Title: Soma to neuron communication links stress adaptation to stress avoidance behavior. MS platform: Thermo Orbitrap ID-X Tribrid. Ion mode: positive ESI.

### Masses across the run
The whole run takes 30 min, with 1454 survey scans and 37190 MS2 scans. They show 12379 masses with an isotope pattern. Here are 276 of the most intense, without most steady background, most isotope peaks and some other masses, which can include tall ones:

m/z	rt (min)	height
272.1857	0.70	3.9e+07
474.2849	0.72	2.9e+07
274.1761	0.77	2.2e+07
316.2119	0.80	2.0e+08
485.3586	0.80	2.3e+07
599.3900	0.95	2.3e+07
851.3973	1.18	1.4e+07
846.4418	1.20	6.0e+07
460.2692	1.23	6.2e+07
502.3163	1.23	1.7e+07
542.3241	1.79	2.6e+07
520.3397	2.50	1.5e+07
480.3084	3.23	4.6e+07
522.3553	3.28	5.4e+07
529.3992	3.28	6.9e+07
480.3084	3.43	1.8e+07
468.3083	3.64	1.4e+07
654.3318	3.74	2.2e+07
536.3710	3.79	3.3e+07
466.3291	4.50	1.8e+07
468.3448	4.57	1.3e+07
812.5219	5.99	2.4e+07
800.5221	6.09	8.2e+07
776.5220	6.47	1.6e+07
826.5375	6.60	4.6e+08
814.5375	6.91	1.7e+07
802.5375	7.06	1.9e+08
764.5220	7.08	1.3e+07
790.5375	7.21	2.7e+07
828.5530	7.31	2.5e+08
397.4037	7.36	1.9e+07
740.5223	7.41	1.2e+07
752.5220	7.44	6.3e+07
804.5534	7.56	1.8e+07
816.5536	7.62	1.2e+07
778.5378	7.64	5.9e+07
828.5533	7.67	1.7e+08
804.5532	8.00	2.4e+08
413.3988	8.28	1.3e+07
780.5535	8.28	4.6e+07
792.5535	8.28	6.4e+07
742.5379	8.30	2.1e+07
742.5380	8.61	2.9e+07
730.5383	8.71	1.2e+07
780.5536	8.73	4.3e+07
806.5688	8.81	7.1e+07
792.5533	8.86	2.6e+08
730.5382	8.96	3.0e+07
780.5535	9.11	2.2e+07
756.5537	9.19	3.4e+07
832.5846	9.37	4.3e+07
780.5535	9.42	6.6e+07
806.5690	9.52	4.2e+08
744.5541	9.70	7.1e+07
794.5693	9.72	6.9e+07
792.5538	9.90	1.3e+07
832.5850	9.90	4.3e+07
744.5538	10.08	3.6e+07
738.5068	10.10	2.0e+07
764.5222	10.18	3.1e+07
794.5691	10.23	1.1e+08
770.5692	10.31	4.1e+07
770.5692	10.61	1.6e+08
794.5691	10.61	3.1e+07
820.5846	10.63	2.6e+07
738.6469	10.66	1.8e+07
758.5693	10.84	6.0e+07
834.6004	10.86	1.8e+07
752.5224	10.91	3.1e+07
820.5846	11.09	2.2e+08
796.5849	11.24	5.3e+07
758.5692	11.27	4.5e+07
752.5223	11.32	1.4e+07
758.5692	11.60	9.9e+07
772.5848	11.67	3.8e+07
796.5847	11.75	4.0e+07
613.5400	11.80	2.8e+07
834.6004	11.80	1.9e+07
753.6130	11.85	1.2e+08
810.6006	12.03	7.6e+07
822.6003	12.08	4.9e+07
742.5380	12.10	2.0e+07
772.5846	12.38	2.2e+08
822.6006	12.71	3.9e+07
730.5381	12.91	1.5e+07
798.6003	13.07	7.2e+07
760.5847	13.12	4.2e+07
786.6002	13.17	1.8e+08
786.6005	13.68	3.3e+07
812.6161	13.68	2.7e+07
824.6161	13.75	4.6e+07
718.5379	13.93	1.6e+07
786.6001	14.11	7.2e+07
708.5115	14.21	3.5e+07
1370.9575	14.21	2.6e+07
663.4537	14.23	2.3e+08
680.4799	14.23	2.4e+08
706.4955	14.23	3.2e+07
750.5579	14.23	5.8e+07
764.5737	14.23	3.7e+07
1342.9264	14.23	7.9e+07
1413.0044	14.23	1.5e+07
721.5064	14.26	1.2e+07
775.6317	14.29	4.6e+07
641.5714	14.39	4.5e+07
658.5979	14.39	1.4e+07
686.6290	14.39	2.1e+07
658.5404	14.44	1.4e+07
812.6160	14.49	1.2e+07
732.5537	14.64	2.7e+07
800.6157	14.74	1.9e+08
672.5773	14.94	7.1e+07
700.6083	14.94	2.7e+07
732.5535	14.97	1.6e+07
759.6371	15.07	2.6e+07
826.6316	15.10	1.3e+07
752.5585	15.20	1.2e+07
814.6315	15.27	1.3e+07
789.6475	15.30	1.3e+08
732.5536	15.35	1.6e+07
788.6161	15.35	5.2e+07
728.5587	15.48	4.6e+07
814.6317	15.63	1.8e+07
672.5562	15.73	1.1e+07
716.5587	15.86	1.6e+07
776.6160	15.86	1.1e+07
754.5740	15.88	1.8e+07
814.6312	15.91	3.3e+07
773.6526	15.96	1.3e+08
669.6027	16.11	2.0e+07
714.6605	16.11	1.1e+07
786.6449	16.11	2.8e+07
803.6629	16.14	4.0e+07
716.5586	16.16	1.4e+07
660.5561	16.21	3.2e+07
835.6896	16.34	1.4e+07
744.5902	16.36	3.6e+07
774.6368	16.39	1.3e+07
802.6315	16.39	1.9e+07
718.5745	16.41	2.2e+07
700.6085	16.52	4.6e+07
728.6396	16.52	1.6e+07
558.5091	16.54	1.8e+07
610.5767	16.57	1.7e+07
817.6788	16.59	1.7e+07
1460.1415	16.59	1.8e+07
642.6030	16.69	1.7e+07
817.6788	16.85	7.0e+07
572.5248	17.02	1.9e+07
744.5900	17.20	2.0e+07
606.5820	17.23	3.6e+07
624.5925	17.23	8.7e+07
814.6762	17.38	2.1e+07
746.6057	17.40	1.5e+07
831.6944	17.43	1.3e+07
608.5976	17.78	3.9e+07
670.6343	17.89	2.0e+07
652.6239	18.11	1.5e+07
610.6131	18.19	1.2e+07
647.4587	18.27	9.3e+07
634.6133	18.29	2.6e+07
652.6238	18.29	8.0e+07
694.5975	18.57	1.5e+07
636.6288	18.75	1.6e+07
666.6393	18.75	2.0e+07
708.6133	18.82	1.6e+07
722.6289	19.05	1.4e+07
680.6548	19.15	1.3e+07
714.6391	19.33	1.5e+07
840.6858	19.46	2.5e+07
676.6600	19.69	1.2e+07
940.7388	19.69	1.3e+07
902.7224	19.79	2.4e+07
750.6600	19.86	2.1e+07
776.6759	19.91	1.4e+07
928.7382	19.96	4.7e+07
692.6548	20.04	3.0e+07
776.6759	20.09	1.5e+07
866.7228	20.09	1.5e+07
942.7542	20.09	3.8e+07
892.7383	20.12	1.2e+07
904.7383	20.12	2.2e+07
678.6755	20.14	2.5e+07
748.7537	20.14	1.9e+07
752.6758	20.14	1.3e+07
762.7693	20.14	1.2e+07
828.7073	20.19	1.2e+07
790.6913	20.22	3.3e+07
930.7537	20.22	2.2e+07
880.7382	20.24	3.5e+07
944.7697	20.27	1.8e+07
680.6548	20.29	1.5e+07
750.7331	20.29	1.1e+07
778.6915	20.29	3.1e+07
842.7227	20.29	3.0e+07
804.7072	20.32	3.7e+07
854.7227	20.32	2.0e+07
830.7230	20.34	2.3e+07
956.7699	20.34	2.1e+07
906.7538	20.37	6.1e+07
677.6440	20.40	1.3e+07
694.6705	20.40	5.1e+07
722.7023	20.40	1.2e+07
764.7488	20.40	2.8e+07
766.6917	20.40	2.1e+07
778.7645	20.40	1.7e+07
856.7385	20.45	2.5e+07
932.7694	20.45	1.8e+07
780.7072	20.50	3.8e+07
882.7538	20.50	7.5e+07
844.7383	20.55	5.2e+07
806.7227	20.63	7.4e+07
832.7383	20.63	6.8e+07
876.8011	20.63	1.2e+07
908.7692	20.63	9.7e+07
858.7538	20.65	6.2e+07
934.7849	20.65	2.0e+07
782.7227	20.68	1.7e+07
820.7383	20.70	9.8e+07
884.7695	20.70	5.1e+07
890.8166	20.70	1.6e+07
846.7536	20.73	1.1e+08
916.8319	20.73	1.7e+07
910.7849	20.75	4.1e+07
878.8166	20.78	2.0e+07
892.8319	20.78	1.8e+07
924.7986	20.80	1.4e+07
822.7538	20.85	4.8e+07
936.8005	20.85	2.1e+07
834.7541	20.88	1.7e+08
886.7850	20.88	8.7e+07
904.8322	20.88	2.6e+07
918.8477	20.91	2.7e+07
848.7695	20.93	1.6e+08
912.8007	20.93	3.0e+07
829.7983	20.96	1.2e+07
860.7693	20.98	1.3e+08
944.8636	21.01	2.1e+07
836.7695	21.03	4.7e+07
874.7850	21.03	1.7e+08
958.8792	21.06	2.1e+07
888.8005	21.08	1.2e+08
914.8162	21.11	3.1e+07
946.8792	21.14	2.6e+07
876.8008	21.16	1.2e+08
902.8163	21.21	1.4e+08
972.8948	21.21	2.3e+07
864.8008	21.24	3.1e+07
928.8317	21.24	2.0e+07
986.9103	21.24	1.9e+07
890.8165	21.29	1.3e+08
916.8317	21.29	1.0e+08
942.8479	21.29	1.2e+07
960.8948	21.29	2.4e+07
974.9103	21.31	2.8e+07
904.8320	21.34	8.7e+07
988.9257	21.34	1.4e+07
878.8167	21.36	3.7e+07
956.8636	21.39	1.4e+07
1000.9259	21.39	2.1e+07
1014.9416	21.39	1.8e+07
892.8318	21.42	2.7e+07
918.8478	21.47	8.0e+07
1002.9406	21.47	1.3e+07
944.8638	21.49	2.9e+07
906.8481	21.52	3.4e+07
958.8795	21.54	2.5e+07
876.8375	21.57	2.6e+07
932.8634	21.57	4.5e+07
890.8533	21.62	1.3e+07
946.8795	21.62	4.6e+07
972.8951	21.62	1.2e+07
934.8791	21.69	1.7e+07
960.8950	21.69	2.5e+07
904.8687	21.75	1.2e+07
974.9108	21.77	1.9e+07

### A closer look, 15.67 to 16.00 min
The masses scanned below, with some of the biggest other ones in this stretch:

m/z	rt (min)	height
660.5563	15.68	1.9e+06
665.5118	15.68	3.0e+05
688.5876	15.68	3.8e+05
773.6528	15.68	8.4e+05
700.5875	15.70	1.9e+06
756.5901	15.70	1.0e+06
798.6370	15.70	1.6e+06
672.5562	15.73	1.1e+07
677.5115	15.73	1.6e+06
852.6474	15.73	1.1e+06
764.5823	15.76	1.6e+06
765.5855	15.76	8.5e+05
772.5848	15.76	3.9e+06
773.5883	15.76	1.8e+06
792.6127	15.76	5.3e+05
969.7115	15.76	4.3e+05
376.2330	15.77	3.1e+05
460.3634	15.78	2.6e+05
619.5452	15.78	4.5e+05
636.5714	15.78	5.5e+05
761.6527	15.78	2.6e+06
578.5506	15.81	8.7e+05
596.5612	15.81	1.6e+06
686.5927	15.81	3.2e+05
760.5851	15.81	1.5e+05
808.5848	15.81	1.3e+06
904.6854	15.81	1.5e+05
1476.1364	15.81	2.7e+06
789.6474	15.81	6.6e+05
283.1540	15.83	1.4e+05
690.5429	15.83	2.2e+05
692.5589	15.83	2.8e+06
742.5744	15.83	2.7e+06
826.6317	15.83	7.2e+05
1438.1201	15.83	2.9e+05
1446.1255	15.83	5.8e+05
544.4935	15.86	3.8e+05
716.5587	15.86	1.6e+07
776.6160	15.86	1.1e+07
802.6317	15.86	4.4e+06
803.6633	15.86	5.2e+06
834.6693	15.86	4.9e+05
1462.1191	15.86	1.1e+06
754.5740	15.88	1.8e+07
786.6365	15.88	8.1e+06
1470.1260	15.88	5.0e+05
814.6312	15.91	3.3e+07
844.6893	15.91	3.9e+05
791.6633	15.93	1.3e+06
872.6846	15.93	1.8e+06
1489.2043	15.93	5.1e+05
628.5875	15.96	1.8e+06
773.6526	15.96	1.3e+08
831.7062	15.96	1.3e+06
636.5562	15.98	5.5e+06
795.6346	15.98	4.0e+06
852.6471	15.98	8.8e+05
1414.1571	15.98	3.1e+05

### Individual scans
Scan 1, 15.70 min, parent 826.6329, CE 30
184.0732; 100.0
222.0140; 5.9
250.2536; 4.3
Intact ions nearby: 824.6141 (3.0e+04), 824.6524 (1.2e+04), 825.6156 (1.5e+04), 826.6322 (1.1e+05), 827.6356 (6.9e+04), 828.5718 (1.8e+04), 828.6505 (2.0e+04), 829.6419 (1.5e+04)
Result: Best ion formula, uncertain: C47H89NO8P+. Class: Glycerophospholipids.

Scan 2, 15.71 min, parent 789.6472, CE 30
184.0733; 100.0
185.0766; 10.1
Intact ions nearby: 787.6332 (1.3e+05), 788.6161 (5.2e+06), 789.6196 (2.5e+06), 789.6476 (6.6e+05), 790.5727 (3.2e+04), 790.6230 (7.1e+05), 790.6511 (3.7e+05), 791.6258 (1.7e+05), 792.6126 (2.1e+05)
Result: Best ion formula, uncertain: C44H90N2O7P+. The spectrum may be mixed.

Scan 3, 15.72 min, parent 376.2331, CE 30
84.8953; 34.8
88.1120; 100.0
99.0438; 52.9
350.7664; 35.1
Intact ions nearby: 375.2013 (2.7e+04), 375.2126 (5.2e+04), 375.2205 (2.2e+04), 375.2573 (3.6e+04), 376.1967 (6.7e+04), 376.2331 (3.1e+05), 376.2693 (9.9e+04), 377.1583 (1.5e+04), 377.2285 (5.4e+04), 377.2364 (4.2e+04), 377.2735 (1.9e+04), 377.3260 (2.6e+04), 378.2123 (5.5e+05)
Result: Best ion formula, uncertain: C18H34NO7+. A better scan would help confirm this.

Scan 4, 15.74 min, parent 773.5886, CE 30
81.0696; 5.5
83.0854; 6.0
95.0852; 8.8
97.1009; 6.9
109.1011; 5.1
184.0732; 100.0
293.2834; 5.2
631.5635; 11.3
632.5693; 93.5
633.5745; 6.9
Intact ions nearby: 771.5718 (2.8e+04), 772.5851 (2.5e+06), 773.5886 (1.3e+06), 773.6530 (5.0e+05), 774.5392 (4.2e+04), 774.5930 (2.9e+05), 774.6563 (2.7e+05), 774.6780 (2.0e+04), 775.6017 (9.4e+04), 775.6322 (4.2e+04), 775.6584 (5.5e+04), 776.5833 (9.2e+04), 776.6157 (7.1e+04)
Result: The ion is C43H83NO8P+. Class: Glycerophospholipids. The selected precursor is its M+1 isotope peak.

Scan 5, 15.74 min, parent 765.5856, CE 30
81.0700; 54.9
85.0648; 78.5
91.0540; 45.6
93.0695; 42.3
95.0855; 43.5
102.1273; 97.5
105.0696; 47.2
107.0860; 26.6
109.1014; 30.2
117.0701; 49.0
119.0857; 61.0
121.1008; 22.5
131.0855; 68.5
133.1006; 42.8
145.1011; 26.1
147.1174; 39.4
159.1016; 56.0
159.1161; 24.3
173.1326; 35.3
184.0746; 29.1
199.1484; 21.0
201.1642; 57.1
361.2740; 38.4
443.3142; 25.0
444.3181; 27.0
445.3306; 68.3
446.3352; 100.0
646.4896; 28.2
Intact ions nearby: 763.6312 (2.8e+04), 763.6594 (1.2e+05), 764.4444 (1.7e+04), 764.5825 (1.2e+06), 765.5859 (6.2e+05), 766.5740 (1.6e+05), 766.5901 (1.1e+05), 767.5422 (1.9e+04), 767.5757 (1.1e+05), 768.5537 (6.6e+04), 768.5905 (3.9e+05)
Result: Best ion formula, uncertain: C48H78NO6+. Class: Glycerolipids. The selected precursor is its M+1 isotope peak.

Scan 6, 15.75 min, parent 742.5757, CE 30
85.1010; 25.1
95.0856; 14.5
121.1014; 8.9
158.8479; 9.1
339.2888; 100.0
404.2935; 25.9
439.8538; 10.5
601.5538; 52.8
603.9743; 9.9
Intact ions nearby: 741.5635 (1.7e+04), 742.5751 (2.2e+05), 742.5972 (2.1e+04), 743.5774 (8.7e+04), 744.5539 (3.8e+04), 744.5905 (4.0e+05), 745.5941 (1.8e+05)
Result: Best ion formula, uncertain: C42H81NO7P+.

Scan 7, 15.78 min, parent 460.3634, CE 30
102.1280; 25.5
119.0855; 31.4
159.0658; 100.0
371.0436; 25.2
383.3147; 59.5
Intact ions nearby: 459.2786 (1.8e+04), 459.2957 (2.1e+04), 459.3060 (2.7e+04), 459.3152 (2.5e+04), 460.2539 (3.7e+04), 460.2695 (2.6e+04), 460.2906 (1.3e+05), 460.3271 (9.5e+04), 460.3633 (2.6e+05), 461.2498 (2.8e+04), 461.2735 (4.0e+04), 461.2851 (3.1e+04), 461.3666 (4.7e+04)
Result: Fragments: 383.3147 C23H43O4+, 159.0658 C7H11O4+. Best ion formula, uncertain: C25H50NO6+. The spectrum may be mixed.

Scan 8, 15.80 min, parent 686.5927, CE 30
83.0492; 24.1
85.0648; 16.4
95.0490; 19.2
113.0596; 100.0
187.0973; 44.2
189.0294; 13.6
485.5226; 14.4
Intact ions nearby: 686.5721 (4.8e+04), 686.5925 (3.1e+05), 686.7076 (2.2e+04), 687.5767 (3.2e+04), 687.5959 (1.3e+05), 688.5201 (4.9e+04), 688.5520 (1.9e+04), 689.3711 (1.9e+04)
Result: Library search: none. No confident formula. Low-mass fragments fit 113.0596 C6H9O2+, 95.0490 C6H7O+, 85.0648 C5H9O+, 83.0492 C5H7O+.

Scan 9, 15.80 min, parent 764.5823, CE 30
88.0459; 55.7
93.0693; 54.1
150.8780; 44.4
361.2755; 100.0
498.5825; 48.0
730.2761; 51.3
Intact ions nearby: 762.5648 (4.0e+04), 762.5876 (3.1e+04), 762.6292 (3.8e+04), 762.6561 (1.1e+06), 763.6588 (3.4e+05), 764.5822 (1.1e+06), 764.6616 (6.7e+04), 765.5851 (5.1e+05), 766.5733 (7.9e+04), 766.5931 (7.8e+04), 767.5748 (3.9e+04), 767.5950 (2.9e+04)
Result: The ion is C48H78NO6+. A better scan would help confirm this. Some main peaks are unassigned, so the spectrum may be mixed.

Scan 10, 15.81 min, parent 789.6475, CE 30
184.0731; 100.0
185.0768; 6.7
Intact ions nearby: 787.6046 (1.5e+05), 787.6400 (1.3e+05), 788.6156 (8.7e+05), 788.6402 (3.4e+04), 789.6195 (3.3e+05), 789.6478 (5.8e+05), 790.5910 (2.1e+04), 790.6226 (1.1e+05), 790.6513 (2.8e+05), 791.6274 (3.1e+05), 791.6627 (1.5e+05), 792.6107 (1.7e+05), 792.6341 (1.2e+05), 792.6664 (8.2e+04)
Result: Best ion formula, uncertain: C44H90N2O7P+.

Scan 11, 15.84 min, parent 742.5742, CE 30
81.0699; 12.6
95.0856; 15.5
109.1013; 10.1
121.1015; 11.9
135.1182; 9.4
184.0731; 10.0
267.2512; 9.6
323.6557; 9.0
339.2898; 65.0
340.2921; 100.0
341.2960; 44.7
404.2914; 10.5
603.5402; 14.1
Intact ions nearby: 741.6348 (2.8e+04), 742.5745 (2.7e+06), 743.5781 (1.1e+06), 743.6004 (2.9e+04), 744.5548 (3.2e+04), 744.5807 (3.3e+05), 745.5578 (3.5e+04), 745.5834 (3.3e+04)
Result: Assigned product ions: 404.2914 C21H43NO4P+, 339.2898 C21H39O3+, 121.1015 C9H13+, 109.1013 C8H13+, 95.0856 C7H11+, 81.0699 C6H9+. Best ion formula, uncertain: C42H81NO7P+.

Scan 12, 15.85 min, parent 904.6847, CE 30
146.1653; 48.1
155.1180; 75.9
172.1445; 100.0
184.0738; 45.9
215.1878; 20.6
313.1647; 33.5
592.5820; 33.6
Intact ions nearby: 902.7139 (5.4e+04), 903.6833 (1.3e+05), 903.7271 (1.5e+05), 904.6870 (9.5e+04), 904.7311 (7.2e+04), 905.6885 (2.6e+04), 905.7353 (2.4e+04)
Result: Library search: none. No confident formula. Low-mass fragments fit 172.1445 C8H18N3O+, 155.1180 C8H15N2O+, 146.1653 C7H20N3+.

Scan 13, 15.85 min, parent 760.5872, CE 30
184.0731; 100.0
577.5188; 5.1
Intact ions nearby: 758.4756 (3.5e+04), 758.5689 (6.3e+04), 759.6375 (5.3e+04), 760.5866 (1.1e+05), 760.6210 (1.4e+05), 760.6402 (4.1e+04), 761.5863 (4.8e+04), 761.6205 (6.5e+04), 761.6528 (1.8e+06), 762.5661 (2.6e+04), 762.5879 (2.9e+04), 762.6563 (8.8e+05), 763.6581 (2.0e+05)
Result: Assigned ions: 577.5188 C37H69O4+, 184.0731 C5H15NO4P+. Ion C42H83NO8P+, likely [M+H]+ of C42H82NO8P; structure open. Class: Glycerophospholipids.

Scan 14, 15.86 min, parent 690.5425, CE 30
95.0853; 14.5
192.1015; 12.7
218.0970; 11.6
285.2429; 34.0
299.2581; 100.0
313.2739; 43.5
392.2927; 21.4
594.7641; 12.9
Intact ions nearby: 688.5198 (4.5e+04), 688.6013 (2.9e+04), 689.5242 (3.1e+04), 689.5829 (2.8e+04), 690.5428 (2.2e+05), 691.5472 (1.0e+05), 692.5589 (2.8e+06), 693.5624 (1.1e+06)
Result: Fragments: 313.2739 C19H37O3+, 299.2581 C18H35O3+, 285.2429 C17H33O3+. Ion C38H77NO7P+, likely [M+H]+ of C38H76NO7P; structure open. Class: Glycerophospholipids.

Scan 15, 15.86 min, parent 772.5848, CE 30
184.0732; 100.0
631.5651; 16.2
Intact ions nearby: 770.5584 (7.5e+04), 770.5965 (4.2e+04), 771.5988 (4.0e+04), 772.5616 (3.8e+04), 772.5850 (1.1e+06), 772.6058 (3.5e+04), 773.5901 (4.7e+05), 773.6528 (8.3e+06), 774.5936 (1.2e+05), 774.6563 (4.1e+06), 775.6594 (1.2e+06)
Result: Fragment formulas: 631.5651 C41H75O4+, 184.0732 C5H15NO4P+. The ion is C43H83NO8P+. Class: Glycerophospholipids.

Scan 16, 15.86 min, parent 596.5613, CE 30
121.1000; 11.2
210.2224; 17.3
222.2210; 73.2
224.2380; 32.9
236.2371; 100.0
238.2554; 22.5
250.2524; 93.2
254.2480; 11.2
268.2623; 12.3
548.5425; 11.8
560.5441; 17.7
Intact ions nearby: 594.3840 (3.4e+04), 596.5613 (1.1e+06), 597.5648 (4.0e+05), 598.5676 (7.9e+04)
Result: Assigned product ions: 268.2623 C17H34NO+, 250.2524 C17H32N+, 236.2371 C16H30N+, 222.2210 C15H28N+. Tentatively the lipid Cer 37:1;O3 (C37H73NO4, [M+H]+).

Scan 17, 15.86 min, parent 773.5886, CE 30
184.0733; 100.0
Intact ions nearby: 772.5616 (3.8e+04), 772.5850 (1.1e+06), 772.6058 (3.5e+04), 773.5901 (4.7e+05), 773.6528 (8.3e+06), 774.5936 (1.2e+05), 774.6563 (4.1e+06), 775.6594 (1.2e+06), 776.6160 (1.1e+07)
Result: Best ion formula, uncertain: C43H83NO8P+. The spectrum may be mixed.

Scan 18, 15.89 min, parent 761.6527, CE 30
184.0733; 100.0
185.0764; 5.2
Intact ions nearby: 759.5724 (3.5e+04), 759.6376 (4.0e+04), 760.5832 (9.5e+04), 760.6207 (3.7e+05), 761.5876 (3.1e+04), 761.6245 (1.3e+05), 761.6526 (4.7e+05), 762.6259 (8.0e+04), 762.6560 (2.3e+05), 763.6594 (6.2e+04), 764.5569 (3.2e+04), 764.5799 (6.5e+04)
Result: Ion C43H90N2O6P+, likely [M+H]+ of C43H89N2O6P; structure open.

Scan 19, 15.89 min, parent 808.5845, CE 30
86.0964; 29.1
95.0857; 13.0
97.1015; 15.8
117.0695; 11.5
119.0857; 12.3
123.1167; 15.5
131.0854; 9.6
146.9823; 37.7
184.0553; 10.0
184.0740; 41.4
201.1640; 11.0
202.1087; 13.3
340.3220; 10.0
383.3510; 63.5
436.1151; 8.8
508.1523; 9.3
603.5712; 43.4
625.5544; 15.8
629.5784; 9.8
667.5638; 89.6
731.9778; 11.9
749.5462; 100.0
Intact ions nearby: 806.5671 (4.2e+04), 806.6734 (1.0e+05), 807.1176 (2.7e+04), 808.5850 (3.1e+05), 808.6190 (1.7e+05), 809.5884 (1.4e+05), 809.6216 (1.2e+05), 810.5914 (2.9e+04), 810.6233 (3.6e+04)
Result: Best ion formula, uncertain: C44H84NNaO8P+. Class: Glycerophospholipids. This ion alone may not settle the call.

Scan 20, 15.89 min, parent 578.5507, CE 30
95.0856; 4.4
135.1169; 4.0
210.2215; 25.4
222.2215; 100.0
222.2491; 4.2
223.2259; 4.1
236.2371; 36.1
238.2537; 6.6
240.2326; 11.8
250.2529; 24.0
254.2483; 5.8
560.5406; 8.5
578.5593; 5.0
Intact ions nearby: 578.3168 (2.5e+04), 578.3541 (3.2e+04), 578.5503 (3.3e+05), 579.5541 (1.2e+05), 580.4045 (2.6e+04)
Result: Tentatively the lipid Cer 37:2;O2 (C37H71NO3, [M+H]+).

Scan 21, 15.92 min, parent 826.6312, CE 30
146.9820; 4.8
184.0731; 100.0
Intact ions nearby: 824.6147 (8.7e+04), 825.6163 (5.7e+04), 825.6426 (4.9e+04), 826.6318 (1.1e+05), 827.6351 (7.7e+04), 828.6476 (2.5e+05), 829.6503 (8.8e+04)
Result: Best ion formula, uncertain: C47H89NO8P+. Class: Glycerophospholipids.

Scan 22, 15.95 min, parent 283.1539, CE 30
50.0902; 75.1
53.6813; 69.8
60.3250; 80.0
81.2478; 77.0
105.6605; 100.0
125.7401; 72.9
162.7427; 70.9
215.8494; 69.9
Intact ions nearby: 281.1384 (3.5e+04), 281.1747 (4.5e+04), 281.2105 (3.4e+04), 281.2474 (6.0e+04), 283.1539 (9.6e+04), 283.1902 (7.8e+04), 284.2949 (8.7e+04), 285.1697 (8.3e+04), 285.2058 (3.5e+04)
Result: Best ion formula, uncertain: C15H23O5+. A better scan would help confirm this. Some main peaks are unassigned, so the spectrum may be mixed.

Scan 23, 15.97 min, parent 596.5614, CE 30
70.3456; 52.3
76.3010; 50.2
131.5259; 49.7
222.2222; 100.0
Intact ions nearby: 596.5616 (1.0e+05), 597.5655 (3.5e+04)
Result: Best ion formula, uncertain: C37H74NO4+. A better scan would help confirm this. Some main peaks are unassigned, so the spectrum may be mixed.

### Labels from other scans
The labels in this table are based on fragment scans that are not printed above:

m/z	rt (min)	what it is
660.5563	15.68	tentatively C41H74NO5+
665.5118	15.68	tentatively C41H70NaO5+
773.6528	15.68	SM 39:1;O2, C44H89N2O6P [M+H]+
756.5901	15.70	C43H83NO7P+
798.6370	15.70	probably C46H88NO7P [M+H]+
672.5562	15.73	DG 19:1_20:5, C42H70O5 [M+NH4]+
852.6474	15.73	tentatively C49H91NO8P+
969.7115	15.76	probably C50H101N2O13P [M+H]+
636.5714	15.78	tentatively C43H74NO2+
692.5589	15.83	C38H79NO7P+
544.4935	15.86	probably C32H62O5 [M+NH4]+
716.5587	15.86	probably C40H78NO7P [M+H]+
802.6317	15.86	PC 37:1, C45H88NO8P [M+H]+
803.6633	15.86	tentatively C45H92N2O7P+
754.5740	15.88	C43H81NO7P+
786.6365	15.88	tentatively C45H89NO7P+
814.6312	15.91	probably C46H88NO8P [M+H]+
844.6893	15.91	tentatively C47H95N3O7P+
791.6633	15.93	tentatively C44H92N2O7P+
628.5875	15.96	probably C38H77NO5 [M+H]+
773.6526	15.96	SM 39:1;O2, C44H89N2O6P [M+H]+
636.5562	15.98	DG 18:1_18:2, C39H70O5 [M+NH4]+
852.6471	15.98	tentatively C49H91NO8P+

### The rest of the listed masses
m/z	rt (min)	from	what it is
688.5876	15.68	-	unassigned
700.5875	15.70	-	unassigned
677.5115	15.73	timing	probably [M+Na]+ of the molecule that gives 672.5562 (DG 19:1_20:5)
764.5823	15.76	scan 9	probably C48H78NO6+ (the spectrum may be mixed)
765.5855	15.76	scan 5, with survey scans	probably an isotope peak of 764.5823
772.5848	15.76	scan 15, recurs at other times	C43H83NO8P+ (perhaps background, or a peak's tail)
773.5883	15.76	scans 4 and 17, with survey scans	probably an isotope peak of 772.5848
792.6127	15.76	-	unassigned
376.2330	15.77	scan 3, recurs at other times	tentatively C18H34NO7+ (perhaps background, or a peak's tail)
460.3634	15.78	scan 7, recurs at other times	tentatively C25H50NO6+ (the spectrum may be mixed) (perhaps background, or a peak's tail)
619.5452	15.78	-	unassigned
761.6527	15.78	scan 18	probably C43H89N2O6P [M+H]+
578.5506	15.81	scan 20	tentatively Cer 37:2;O2, C37H71NO3 [M+H]+
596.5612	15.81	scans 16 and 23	tentatively Cer 37:1;O3, C37H73NO4 [M+H]+
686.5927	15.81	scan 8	unassigned
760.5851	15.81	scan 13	probably C42H82NO8P [M+H]+
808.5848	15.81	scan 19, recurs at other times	tentatively C44H84NNaO8P+ (perhaps background, or a peak's tail)
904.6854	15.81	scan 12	unassigned
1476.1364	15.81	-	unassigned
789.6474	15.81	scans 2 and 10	tentatively C44H90N2O7P+ (the spectrum may be mixed)
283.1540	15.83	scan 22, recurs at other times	tentatively C15H23O5+ (the spectrum may be mixed) (perhaps background, or a peak's tail)
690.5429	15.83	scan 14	probably C38H76NO7P [M+H]+
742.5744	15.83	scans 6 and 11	tentatively C42H81NO7P+
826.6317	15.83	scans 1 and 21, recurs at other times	tentatively C47H89NO8P+ (perhaps background, or a peak's tail)
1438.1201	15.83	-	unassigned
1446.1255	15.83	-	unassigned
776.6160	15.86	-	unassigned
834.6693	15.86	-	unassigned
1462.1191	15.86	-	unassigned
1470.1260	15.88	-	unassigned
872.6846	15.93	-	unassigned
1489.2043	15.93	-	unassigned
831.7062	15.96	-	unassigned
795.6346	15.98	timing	probably [M+Na]+ of the molecule that gives 773.6526 (SM 39:1;O2)
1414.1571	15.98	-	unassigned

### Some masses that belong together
- At 15.73 min, 2 masses probably come from one molecule, DG 19:1_20:5 (C42H70O5): 672.5562 [M+NH4]+ and 677.5115 [M+Na]+.
- At 15.96 min, 2 masses probably come from one molecule, SM 39:1;O2 (C44H89N2O6P): 773.6526 [M+H]+ and 795.6346 [M+Na]+.